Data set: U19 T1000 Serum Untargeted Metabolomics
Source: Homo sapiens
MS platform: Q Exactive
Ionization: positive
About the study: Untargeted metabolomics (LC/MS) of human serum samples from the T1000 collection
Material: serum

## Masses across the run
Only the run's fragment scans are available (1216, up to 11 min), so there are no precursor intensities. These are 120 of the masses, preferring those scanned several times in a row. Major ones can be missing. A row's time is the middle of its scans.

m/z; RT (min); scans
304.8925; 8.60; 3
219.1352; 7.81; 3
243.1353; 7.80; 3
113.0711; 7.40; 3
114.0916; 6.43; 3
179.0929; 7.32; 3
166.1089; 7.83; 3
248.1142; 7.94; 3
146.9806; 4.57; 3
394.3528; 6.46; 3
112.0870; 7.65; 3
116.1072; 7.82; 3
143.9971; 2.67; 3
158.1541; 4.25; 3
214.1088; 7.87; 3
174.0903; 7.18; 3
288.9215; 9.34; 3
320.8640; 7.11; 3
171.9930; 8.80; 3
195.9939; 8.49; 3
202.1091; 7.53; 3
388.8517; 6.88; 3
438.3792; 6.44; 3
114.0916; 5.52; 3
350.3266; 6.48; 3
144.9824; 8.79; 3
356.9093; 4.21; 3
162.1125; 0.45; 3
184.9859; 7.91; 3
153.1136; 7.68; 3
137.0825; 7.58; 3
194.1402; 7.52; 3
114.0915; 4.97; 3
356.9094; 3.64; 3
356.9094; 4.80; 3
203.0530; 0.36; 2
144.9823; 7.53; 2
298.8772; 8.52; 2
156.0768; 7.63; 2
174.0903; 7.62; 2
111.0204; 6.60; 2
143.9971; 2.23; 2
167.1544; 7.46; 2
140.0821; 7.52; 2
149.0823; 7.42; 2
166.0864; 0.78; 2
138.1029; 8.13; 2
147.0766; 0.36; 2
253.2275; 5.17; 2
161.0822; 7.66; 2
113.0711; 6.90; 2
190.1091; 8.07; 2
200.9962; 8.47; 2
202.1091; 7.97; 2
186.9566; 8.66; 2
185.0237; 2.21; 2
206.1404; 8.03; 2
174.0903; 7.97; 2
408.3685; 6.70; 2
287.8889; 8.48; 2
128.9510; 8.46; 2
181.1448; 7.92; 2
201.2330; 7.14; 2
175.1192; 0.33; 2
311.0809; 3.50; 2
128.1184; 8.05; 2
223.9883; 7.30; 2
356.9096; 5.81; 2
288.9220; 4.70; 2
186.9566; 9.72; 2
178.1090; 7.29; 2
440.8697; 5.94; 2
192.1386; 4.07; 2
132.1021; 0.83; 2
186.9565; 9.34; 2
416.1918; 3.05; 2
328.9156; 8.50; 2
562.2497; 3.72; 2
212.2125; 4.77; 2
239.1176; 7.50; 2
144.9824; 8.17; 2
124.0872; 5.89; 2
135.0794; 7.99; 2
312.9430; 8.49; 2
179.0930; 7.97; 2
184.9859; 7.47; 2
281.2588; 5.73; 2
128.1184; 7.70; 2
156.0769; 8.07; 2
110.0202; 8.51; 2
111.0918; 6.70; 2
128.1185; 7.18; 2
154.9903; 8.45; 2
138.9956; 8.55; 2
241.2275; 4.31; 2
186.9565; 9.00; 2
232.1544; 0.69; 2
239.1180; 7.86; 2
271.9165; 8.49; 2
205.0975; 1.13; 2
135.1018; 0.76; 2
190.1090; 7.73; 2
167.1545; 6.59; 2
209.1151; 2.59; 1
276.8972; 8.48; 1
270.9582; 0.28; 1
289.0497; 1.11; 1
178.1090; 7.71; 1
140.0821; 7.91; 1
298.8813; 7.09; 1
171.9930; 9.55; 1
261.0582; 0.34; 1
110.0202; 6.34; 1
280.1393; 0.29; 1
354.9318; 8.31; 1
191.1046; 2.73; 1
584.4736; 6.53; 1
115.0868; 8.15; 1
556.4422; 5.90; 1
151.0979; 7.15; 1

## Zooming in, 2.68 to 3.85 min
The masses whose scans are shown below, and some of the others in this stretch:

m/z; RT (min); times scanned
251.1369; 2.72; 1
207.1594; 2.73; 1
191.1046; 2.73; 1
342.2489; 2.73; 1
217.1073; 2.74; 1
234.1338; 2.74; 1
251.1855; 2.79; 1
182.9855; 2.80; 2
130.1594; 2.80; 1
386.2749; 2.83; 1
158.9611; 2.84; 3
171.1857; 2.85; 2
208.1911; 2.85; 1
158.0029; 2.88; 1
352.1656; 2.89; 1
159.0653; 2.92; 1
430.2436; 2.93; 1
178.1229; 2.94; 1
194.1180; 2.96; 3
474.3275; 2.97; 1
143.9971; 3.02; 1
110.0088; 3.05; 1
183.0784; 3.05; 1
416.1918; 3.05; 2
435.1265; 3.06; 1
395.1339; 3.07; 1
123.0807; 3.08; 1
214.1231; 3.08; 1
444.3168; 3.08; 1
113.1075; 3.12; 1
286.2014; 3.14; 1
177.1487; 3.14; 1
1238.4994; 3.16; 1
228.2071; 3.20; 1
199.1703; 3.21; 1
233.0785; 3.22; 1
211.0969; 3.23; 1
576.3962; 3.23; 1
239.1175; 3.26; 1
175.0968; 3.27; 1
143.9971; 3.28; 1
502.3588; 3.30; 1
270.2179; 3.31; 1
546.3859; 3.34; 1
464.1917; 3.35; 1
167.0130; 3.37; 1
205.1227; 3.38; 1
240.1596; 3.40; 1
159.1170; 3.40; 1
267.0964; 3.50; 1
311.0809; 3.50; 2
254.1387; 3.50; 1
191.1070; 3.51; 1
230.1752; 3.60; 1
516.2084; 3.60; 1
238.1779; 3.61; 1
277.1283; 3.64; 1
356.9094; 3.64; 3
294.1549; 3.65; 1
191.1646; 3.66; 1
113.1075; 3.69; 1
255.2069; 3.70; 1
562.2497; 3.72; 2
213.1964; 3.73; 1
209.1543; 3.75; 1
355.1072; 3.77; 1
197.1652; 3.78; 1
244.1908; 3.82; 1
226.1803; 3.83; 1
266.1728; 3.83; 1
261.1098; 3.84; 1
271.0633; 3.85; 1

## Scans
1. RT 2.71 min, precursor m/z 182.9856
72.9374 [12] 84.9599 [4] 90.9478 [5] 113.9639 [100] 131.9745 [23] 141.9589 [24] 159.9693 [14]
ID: Reads as inorganic or metal-containing ion.

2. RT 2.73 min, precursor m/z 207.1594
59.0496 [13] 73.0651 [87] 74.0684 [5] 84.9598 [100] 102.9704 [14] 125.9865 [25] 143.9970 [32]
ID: Likely formula C10H22O4 ([M+H]+, ion C10H23O4+). Much of the strong signal is not assigned to this ion.

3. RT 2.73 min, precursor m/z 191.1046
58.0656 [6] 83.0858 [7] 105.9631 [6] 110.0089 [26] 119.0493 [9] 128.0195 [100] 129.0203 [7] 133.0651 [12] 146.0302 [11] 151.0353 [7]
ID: Tentative composition C10H16NaO2+. This ion alone may not settle the call. Much of the strong signal is not assigned to this ion.

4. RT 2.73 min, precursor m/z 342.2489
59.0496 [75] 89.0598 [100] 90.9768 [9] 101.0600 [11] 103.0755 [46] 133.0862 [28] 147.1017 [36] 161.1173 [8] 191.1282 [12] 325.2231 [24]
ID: Likely formula C15H32O7 ([M+NH4]+, ion C15H36NO7+). Likely class: Organooxygen compounds.
Candidates for C15H32O7 [M+NH4]+, with the chance of each:
  CCOCCOCCOCCOCCOCCOCCOC 0.11
  COCCOCCCOCCOCCOCCOCCOC (in silico) 0.08
  OCCCOCCCOCCCOCCOCCOCCO (in silico) 0.03
  something else 0.78
Peak assignments:
  59.0496 C3H7O+
  89.0598 C4H9O2+
  101.0600 C5H9O2+
  103.0755 C5H11O2+
  133.0862 C6H13O3+
  147.1017 C7H15O3+
  161.1173 C8H17O3+
  325.2231 C15H33O7+ (NH3 lost)

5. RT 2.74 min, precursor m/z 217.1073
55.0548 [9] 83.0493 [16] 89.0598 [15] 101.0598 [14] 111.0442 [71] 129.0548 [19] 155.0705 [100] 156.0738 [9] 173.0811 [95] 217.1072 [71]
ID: Composition C10H17O5+; not identified further.
Peak assignments:
  55.0548 C4H7+
  83.0493 C5H7O+
  89.0598 C4H9O2+
  101.0598 C5H9O2+
  111.0442 C6H7O2+
  129.0548 C6H9O3+ (C4H8O2 lost)
  155.0705 C8H11O3+ (C2H6O2 lost)
  173.0811 C8H13O4+ (C2H4O lost)
  217.1072 precursor

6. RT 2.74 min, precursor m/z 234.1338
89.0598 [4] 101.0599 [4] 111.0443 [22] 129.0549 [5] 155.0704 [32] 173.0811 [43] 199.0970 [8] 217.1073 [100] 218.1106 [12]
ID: Composition C10H20NO5+; not identified further.
Peak assignments:
  89.0598 C4H9O2+
  101.0599 C5H9O2+
  111.0443 C6H7O2+
  129.0549 C6H9O3+
  155.0704 C8H11O3+
  173.0811 C8H13O4+ (C2H7NO lost)
  199.0970 C10H15O4+ (H2O + NH3 lost)
  217.1073 C10H17O5+ (NH3 lost)

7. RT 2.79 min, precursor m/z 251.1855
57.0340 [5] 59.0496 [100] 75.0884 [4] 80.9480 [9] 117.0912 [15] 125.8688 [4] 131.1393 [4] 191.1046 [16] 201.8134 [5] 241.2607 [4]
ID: Likely formula C12H26O5 ([M+H]+, ion C12H27O5+). Likely class: Organooxygen compounds. A better scan would help confirm this.
Candidates for C12H26O5 [M+H]+, with the chance of each:
  Tetrapropylene glycol, CC(O)COC(C)COC(C)COC(C)CO 0.47
  CC(O)COC(C)COCC(C)OCC(C)O 0.05
  1-[2-[2-(2-hydroxypropoxy)propoxy]propoxy]propan-2-ol, CC(O)COCC(C)OCC(C)OCC(C)O 0.04
  CC(O)COCC(C)OC(C)COCC(C)O 0.04
  3-[3-[3-(3-hydroxypropoxy)propoxy]propoxy]propan-1-ol, OCCCOCCCOCCCOCCCO 0.04
  something else 0.36
Peak assignments:
  57.0340 C3H5O+
  59.0496 C3H7O+
  117.0912 C6H13O2+

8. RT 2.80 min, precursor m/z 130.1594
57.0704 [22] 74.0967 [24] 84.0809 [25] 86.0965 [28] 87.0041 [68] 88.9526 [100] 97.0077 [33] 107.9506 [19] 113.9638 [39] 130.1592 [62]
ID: Tentative composition C8H20N+. A better scan would help confirm this. Much of the strong signal is not assigned to this ion.

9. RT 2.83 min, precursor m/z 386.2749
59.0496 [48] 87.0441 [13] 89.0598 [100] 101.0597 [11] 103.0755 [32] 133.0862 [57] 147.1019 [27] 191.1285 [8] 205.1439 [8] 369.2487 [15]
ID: Likely formula C17H36O8 ([M+NH4]+, ion C17H40NO8+). Likely class: Organooxygen compounds.
Peak assignments:
  59.0496 C3H7O+
  87.0441 C4H7O2+
  89.0598 C4H9O2+
  101.0597 C5H9O2+
  103.0755 C5H11O2+
  133.0862 C6H13O3+
  147.1019 C7H15O3+
  191.1285 C9H19O4+
  205.1439 C10H21O4+
  369.2487 C17H37O8+ (NH3 lost)

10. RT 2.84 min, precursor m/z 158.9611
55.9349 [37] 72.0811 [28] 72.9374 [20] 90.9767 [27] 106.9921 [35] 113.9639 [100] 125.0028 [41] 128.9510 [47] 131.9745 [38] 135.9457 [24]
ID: Reads as inorganic or metal-containing ion.

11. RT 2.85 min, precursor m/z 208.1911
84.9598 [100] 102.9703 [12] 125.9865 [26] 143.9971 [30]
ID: Tentative composition C10H26NO3+. The call may need more than this one scan. Much of the strong signal is not assigned to this ion.

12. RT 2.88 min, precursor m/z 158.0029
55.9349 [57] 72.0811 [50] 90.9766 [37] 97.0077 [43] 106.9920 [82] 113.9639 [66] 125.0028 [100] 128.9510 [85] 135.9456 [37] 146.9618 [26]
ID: No confident match or formula.

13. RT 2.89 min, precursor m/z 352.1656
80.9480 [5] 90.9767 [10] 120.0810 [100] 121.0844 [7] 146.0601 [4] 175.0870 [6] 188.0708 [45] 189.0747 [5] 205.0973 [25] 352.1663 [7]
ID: [M+H]+, C20H21N3O3, NC(Cc1ccccc1)C(=O)NC(Cc1c[nH]c2ccccc12)C(=O)O, H-phe-trp-oh [level 2].
Peak assignments:
  120.0810 C8H10N+ phenylalanine immonium
  146.0601 C9H8NO+
  175.0870 C10H11N2O+
  188.0708 C11H10NO2+ (*C(Cc1c[nH]c2ccccc12)C(=O)O)
  205.0973 C11H13N2O2+ (*NC(Cc1c[nH]c2ccccc12)C(=O)O)
  352.1663 precursor

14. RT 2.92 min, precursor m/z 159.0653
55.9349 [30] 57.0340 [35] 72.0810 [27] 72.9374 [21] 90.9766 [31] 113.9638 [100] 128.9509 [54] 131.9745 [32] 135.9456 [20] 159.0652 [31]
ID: Composition C7H11O4+; not identified further. A better scan would help confirm this. Much of the strong signal is not assigned to this ion.

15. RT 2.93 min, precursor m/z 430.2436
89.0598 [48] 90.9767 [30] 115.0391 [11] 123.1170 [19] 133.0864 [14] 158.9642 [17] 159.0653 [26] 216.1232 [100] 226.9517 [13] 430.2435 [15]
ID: [M+H]+ of C21H35NO8; best candidate, uncertain: COC(=O)CCC(=O)OCCN1C(C)(C)CC(OC(=O)CCC(=O)OC)CC1(C)C.
Candidates for C21H35NO8 [M+H]+, with the chance of each:
  COC(=O)CCC(=O)OCCN1C(C)(C)CC(OC(=O)CCC(=O)OC)CC1(C)C 0.66
  something else 0.34
Peak assignments:
  89.0598 C4H9O2+
  115.0391 C5H7O3+
  123.1170 C9H15+
  133.0864 C6H13O3+
  159.0653 C7H11O4+
  216.1232 C10H18NO4+
  430.2435 precursor

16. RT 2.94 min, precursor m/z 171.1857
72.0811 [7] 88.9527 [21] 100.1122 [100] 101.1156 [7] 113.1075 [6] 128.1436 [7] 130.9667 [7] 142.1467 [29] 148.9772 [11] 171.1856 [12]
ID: Likely formula C10H22N2 ([M+H]+, ion C10H23N2+).
Candidates for C10H22N2 [M+H]+, with the chance of each:
  N,N,N',N'-tetraethylethene-1,2-diamine, CCN(C=CN(CC)CC)CC 0.17
  something else 0.83
Peak assignments:
  72.0811 C4H10N+ (C6H13N lost)
  100.1122 C6H14N+ (C4H9N lost)
  113.1075 C6H13N2+ (C4H10 lost)
  128.1436 C8H18N+ (C2H5N lost)
  171.1856 precursor

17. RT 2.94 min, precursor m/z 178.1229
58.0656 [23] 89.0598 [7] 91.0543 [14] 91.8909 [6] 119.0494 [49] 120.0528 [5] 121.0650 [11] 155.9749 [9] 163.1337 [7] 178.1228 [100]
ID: Likely formula C11H15NO ([M+H]+, ion C11H16NO+). A better scan would help confirm this.
Peak assignments:
  58.0656 C3H8N+
  91.0543 C7H7+ (C4H9NO lost)
  119.0494 C8H7O+ (C3H9N lost)
  121.0650 C8H9O+ (C3H7N lost)
  178.1228 precursor

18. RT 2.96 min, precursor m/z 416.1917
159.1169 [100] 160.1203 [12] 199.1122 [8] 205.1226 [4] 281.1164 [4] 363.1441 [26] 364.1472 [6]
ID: Likely formula C19H26O9 ([M+NH4]+, ion C19H30NO9+).
Peak assignments:
  159.1169 C12H15+
  199.1122 C14H15O+
  205.1226 C13H17O2+
  363.1441 C19H23O7+ (2 H2O + NH3 lost)

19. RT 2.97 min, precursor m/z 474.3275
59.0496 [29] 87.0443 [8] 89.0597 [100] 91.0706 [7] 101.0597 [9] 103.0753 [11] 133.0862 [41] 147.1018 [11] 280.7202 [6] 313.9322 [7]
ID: Likely formula C21H44O10 ([M+NH4]+, ion C21H48NO10+). Likely class: Organooxygen compounds.
Candidates for C21H44O10 [M+NH4]+, with the chance of each:
  CCOCCOCCOCCOCCOCCOCCOCCOCCOCCOC 0.12
  something else 0.88
Peak assignments:
  59.0496 C3H7O+
  87.0443 C4H7O2+
  89.0597 C4H9O2+
  101.0597 C5H9O2+
  103.0753 C5H11O2+
  133.0862 C6H13O3+
  147.1018 C7H15O3+

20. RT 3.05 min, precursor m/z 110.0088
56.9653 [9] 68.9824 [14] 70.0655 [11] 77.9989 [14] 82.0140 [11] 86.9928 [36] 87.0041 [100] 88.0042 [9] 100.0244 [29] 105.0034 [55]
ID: Probably not a sample metabolite as such: magnesium adduct ion, MgC3H4NO2+.

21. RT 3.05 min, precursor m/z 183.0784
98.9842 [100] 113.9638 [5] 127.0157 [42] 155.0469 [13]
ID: [M+H]+ of C6H15O4P: Triethyl phosphate, CCOP(=O)(OCC)OCC. Likely class: Organic phosphoric acids and derivatives.
Candidates for C6H15O4P [M+H]+, with the chance of each:
  Triethyl phosphate, CCOP(=O)(OCC)OCC 0.98
  something else 0.02
Peak assignments:
  98.9842 H4O4P+ (C6H12 lost)
  127.0157 C2H8O4P+ (C4H8 lost)
  155.0469 C4H12O4P+ (C2H4 lost)

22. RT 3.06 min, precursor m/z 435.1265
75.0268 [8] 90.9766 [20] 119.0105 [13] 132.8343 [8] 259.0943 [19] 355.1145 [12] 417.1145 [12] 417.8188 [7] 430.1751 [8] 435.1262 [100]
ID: Tentative composition C19H24NaO10+.

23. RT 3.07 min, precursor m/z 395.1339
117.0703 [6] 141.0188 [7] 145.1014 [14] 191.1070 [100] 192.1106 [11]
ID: Composition C19H23O9+; not identified further.
Candidates for C19H24O10 [M+H-H2O]+, with the chance of each:
  CC(Cc1ccc(C(C)C(=O)OC2OC(C(=O)O)C(O)C(O)C2O)cc1)C(=O)O 0.30
  something else 0.70
Peak assignments:
  117.0703 C9H9+
  141.0188 C6H5O4+
  145.1014 C11H13+
  191.1070 C12H15O2+

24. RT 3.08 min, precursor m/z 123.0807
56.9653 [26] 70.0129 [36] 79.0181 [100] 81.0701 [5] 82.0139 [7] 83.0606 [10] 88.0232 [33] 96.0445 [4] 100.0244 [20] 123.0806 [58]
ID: Likely formula C8H10O ([M+H]+, ion C8H11O+).

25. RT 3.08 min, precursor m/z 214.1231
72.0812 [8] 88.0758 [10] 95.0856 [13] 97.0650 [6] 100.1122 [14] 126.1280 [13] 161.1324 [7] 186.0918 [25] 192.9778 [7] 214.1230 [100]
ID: Likely formula C14H15NO ([M+H]+, ion C14H16NO+). A better scan would help confirm this.
Peak assignments:
  72.0812 C4H10N+
  88.0758 C4H10NO+
  95.0856 C7H11+
  97.0650 C6H9O+
  186.0918 C12H12NO+ (C2H4 lost)
  214.1230 precursor

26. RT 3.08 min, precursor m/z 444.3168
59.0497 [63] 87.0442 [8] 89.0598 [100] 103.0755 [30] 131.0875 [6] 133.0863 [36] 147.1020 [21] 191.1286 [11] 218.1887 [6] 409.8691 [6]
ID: Likely formula C20H42O9 ([M+NH4]+, ion C20H46NO9+). Likely class: Organooxygen compounds.
Peak assignments:
  59.0497 C3H7O+
  87.0442 C4H7O2+
  89.0598 C4H9O2+
  103.0755 C5H11O2+
  133.0863 C6H13O3+
  147.1020 C7H15O3+
  191.1286 C9H19O4+

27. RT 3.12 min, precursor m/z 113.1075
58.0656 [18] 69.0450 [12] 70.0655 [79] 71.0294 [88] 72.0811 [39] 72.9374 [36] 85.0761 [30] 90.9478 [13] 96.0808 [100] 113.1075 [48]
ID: Composition C6H13N2+; not identified further.
Peak assignments:
  58.0656 C3H8N+ (C3H5N lost)
  69.0450 C3H5N2+ (C3H8 lost)
  70.0655 C4H8N+ (C2H5N lost)
  72.0811 C4H10N+ (C2H3N lost)
  85.0761 C4H9N2+ (C2H4 lost)
  96.0808 C6H10N+ (NH3 lost)
  113.1075 precursor

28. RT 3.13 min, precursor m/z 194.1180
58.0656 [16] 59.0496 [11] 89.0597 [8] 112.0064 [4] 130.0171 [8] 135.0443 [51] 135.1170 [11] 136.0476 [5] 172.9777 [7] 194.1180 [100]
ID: Likely formula C11H15NO2 ([M+H]+, ion C11H16NO2+).
Peak assignments:
  58.0656 C3H8N+
  59.0496 C3H7O+
  135.0443 C8H7O2+ (C3H9N lost)
  135.1170 C10H15+ (CHNO2 lost)
  194.1180 precursor

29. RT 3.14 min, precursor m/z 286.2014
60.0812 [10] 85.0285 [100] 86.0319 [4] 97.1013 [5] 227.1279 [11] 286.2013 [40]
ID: Composition C15H28NO4+; not identified further. Likely class: Fatty Acyls.
Peak assignments:
  60.0812 C3H10N+
  85.0285 C4H5O2+
  97.1013 C7H13+
  227.1279 C12H19O4+ (C3H9N lost)
  286.2013 precursor

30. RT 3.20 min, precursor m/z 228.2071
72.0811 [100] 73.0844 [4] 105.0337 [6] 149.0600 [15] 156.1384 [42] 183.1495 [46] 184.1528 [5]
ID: Composition C12H26N3O+; not identified further.
Peak assignments:
  72.0811 C4H10N+
  105.0337 C7H5O+
  156.1384 C9H18NO+ (C3H8N2 lost)
  183.1495 C10H19N2O+ (C2H7N lost)

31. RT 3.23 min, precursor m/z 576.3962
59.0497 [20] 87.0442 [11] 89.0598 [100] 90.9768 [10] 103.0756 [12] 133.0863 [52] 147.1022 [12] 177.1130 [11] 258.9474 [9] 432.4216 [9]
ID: Likely formula C26H54O12 ([M+NH4]+, ion C26H58NO12+). Likely class: Organooxygen compounds.
Candidates for C26H54O12 [M+NH4]+, with the chance of each:
  COCCOCCOCCOCCOCCOCCOCCOCCOCCOCCOCCOC(C)C 0.21
  CCCOCCOCCOCCOCCOCCOCCOCCOCCOCCOCCOCCOC 0.09
  CCCOCCOCCOCCOCC(COCCOCCOCCOC)OCCOCCOCCOC 0.04
  something else 0.66
Peak assignments:
  59.0497 C3H7O+
  87.0442 C4H7O2+
  89.0598 C4H9O2+
  103.0756 C5H11O2+
  133.0863 C6H13O3+
  147.1022 C7H15O3+
  177.1130 C8H17O4+

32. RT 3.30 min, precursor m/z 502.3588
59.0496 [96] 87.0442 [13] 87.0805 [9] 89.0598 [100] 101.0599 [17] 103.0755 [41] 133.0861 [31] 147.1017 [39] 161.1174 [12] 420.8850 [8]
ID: Likely formula C23H48O10 ([M+NH4]+, ion C23H52NO10+). Likely class: Organooxygen compounds.
Candidates for C23H48O10 [M+NH4]+, with the chance of each:
  CCCCOCCOCCOCCOCCOCCOCCOCCOCCOCCOC 0.20
  something else 0.80
Peak assignments:
  59.0496 C3H7O+
  87.0442 C4H7O2+
  87.0805 C5H11O+
  89.0598 C4H9O2+
  101.0599 C5H9O2+
  103.0755 C5H11O2+
  133.0861 C6H13O3+
  147.1017 C7H15O3+
  161.1174 C8H17O3+

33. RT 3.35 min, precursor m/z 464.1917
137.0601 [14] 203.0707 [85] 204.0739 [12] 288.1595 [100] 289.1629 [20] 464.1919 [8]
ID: Likely formula C23H29NO9 ([M+H]+, ion C23H30NO9+). Likely class: Organooxygen compounds.
Candidates for C23H29NO9 [M+H]+, with the chance of each:
  COc1cc(C=CC=CC(=O)N2CCCCC2)ccc1OC1OC(C(=O)O)C(O)C(O)C1O (in silico) 0.21
  COc1ccc(C=CC=CC(=O)N2CCCCC2)cc1OC1OC(C(=O)O)C(O)C(O)C1O (in silico) 0.03
  something else 0.76
Peak assignments:
  137.0601 C8H9O2+
  203.0707 C12H11O3+
  288.1595 C17H22NO3+
  464.1919 precursor

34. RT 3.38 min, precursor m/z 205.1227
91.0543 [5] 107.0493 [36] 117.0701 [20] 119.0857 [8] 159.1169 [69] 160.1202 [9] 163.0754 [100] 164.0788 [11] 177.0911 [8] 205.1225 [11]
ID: [M+H-H2O]+ of C13H18O3: 2-Hydroxyibuprofen, CC(C(=O)O)c1ccc(CC(C)(C)O)cc1.
Candidates for C13H18O3 [M+H-H2O]+, with the chance of each:
  2-Hydroxyibuprofen, CC(C(=O)O)c1ccc(CC(C)(C)O)cc1 0.93
  1-Hydroxyibuprofen, CC(C(=O)O)c1ccc(C(O)C(C)C)cc1 0.03
  something else 0.04
Peak assignments:
  91.0543 C7H7+ benzyl/tropylium
  107.0493 C7H7O+ (C6H10O lost)
  117.0701 C9H9+ (C4H8O2 lost)
  119.0857 C9H11+ (C4H6O2 lost)
  159.1169 C12H15+ (CH2O2 lost)
  163.0754 C10H11O2+ (C3H6 lost)
  177.0911 C11H13O2+ (C2H4 lost)
  205.1225 precursor

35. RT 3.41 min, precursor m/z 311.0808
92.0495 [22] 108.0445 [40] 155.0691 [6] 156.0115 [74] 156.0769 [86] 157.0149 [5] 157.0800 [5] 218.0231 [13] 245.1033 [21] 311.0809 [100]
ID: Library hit: Sulfadimethoxine; C12H14N4O4S; [M+H]+; COc1cc(NS(=O)(=O)c2ccc(N)cc2)nc(OC)n1. The isomer Sulfadoxine (COc1ncnc(NS(=O)(=O)c2ccc(N)cc2)c1OC) fits about as well. Compound class: Benzenoids / Benzene and substituted derivatives.
Peak assignments:
  92.0495 C6H6N+
  108.0445 C6H6NO+
  156.0115 C6H6NO2S+
  156.0769 C6H10N3O2+
  218.0231 C6H8N3O4S+ (C6H7N lost)
  245.1033 C12H13N4O2+ (H2O2S lost)
  311.0809 precursor

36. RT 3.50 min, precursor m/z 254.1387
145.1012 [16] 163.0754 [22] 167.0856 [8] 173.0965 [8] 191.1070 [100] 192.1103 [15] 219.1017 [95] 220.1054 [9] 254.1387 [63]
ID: [M+NH4]+ of C13H16O4: Ibuprofen carboxy acid, CC(Cc1ccc(C(C)C(=O)O)cc1)C(=O)O.
Candidates for C13H16O4 [M+NH4]+, with the chance of each:
  Ibuprofen carboxy acid, CC(Cc1ccc(C(C)C(=O)O)cc1)C(=O)O 0.92
  something else 0.08
Peak assignments:
  145.1012 C11H13+
  163.0754 C10H11O2+ (C3H9NO2 lost)
  173.0965 C12H13O+
  191.1070 C12H15O2+ (CH5NO2 lost)
  219.1017 C13H15O3+ (H2O + NH3 lost)
  254.1387 precursor

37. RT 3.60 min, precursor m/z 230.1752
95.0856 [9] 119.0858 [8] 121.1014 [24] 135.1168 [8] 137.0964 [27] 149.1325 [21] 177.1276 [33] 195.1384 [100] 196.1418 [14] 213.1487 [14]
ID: Likely formula C12H20O3 ([M+NH4]+, ion C12H24NO3+). Likely class: Lactones.
Peak assignments:
  95.0856 C7H11+
  119.0858 C9H11+
  121.1014 C9H13+
  135.1168 C10H15+
  137.0964 C9H13O+
  149.1325 C11H17+
  177.1276 C12H17O+ (2 H2O + NH3 lost)
  195.1384 C12H19O2+ (H2O + NH3 lost)
  213.1487 C12H21O3+ (NH3 lost)

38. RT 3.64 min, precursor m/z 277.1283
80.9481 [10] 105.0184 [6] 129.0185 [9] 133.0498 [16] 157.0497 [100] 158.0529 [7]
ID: Triethyl citrate, C12H20O7, [M+H]+, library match (level 2). SMILES C(C(=O)OCC)C(O)(CC(=O)OCC)C(=O)OCC.
Peak assignments:
  105.0184 C3H5O4+
  129.0185 C5H5O4+
  133.0498 C5H9O4+
  157.0497 C7H9O4+

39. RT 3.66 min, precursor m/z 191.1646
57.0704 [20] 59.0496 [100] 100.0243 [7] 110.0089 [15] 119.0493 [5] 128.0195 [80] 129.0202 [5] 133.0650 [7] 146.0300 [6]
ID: Likely formula C10H22O3 ([M+H]+, ion C10H23O3+).
Candidates for C10H22O3 [M+H]+, with the chance of each:
  1-(1-butoxypropan-2-yloxy)propan-2-ol, CCCCOCC(C)OCC(C)O 0.27
  2-(2-butoxypropoxy)propan-1-ol, CCCCOC(C)COC(C)CO 0.05
  3-(3-butoxypropoxy)propan-1-ol, CCCCOCCCOCCCO (in silico) 0.03
  1-(2-butoxypropoxy)propan-2-ol, CCCCOC(C)COCC(C)O 0.03
  something else 0.62
Peak assignments:
  57.0704 C4H9+
  59.0496 C3H7O+

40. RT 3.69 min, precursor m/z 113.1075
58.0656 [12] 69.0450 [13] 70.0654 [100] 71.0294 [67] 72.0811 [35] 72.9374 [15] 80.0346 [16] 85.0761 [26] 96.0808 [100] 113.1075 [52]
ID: Composition C6H13N2+; not identified further.
Peak assignments:
  58.0656 C3H8N+ (C3H5N lost)
  69.0450 C3H5N2+ (C3H8 lost)
  70.0654 C4H8N+ (C2H5N lost)
  72.0811 C4H10N+ (C2H3N lost)
  85.0761 C4H9N2+ (C2H4 lost)
  96.0808 C6H10N+ (NH3 lost)
  113.1075 precursor

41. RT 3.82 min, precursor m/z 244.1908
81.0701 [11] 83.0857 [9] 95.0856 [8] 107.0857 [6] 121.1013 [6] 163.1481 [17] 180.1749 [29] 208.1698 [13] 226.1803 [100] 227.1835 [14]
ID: Likely formula C13H25NO3 ([M+H]+, ion C13H26NO3+).
Candidates for C13H25NO3 [M+H]+, with the chance of each:
  13-amino-13-oxotridecanoic acid, NC(=O)CCCCCCCCCCCC(=O)O (in silico) 0.21
  something else 0.79
Peak assignments:
  81.0701 C6H9+
  83.0857 C6H11+
  95.0856 C7H11+
  107.0857 C8H11+
  121.1013 C9H13+
  163.1481 C12H19+
  180.1749 C12H22N+ (CH2O2 + H2O lost)
  208.1698 C13H22NO+ (2 H2O lost)
  226.1803 C13H24NO2+ (H2O lost)

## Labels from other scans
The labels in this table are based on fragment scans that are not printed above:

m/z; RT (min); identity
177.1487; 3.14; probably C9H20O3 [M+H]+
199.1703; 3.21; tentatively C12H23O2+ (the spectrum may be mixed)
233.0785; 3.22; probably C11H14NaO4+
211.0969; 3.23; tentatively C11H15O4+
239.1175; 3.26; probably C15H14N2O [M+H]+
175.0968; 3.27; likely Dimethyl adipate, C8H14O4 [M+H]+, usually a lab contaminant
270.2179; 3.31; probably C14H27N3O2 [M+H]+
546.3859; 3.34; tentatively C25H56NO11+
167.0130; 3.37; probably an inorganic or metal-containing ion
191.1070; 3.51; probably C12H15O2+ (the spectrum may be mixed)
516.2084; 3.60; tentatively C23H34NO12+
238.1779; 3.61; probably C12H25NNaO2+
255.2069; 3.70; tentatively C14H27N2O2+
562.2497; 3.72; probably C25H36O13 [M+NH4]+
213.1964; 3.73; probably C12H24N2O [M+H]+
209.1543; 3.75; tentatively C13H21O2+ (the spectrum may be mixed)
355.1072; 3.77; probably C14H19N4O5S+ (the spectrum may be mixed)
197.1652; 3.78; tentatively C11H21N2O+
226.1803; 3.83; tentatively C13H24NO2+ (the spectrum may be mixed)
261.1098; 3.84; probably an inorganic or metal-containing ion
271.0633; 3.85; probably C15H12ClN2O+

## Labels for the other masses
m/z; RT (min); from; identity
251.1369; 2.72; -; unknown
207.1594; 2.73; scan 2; probably C10H22O4 [M+H]+ (the spectrum may be mixed)
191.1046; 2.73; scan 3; tentatively C10H16NaO2+ (the spectrum may be mixed)
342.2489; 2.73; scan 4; probably C15H32O7 [M+NH4]+
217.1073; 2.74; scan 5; C10H17O5+
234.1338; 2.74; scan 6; C10H20NO5+
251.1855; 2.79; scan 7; probably C12H26O5 [M+H]+
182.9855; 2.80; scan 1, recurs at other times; probably an inorganic or metal-containing ion (perhaps background, or a peak's tail)
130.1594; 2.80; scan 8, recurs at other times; tentatively C8H20N+ (the spectrum may be mixed) (perhaps background, or a peak's tail)
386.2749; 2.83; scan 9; probably C17H36O8 [M+NH4]+
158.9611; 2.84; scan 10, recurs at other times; probably an inorganic or metal-containing ion (perhaps background, or a peak's tail)
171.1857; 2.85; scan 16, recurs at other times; probably C10H22N2 [M+H]+ (perhaps background, or a peak's tail)
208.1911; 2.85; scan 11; tentatively C10H26NO3+ (the spectrum may be mixed)
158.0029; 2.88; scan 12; unknown
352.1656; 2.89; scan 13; putatively H-phe-trp-oh, C20H21N3O3 [M+H]+
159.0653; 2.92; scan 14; probably C7H11O4+ (the spectrum may be mixed)
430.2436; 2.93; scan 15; tentatively COC(=O)CCC(=O)OCCN1C(C)(C)CC(OC(=O)CCC(=O)OC)CC1(C)C, C21H35NO8 [M+H]+, usually a lab contaminant
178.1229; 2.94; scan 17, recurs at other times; probably C11H15NO [M+H]+ (perhaps background, or a peak's tail)
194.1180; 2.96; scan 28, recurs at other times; probably C11H15NO2 [M+H]+ (perhaps background, or a peak's tail)
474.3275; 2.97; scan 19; probably C21H44O10 [M+NH4]+
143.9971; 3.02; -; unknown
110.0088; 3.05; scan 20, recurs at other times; probably a magnesium adduct ion (perhaps background, or a peak's tail)
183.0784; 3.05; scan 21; Triethyl phosphate, C6H15O4P [M+H]+, usually a lab contaminant
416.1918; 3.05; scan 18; probably C19H26O9 [M+NH4]+
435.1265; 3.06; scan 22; tentatively C19H24NaO10+
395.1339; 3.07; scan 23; C19H23O9+
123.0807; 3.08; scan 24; probably C8H10O [M+H]+
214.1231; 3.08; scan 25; probably C14H15NO [M+H]+
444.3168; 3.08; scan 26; probably C20H42O9 [M+NH4]+
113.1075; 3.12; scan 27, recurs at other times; C6H13N2+ (perhaps background, or a peak's tail)
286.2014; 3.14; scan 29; C15H28NO4+
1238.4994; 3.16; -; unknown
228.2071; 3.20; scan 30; C12H26N3O+
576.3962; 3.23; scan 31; probably C26H54O12 [M+NH4]+
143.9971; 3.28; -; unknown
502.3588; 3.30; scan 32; probably C23H48O10 [M+NH4]+
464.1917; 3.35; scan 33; probably C23H29NO9 [M+H]+
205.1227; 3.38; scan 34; 2-Hydroxyibuprofen, C13H18O3 [M+H-H2O]+
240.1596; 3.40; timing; probably [M+NH4]+ of the molecule that gives 205.1227 (2-Hydroxyibuprofen)
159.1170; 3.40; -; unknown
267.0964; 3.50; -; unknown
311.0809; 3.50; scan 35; putatively Sulfadimethoxine or an isomer, C12H14N4O4S [M+H]+, often an added standard
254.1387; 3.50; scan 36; Ibuprofen carboxy acid, C13H16O4 [M+NH4]+
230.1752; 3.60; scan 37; probably C12H20O3 [M+NH4]+
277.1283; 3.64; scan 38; putatively Triethyl citrate, C12H20O7 [M+H]+, usually a lab contaminant
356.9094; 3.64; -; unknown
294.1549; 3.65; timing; probably [M+NH4]+ of the molecule that gives 277.1283 (putatively Triethyl citrate), usually a lab contaminant
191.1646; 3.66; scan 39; probably C10H22O3 [M+H]+
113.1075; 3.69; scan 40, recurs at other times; C6H13N2+ (perhaps background, or a peak's tail)
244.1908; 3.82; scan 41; probably C13H25NO3 [M+H]+
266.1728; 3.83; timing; probably [M+Na]+ of the molecule that gives 244.1908 (C13H25NO3)

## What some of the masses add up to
- At 3.38 min, 2 masses probably come from one molecule, 2-Hydroxyibuprofen (C13H18O3): 205.1227 [M+H-H2O]+ and 240.1596 [M+NH4]+.
- At 3.64 min, 2 masses probably come from one molecule, putatively Triethyl citrate (C12H20O7), usually a lab contaminant: 277.1283 [M+H]+ and 294.1549 [M+NH4]+.
- At 3.82 min, 2 masses probably come from one molecule, C13H25NO3: 244.1908 [M+H]+ and 266.1728 [M+Na]+.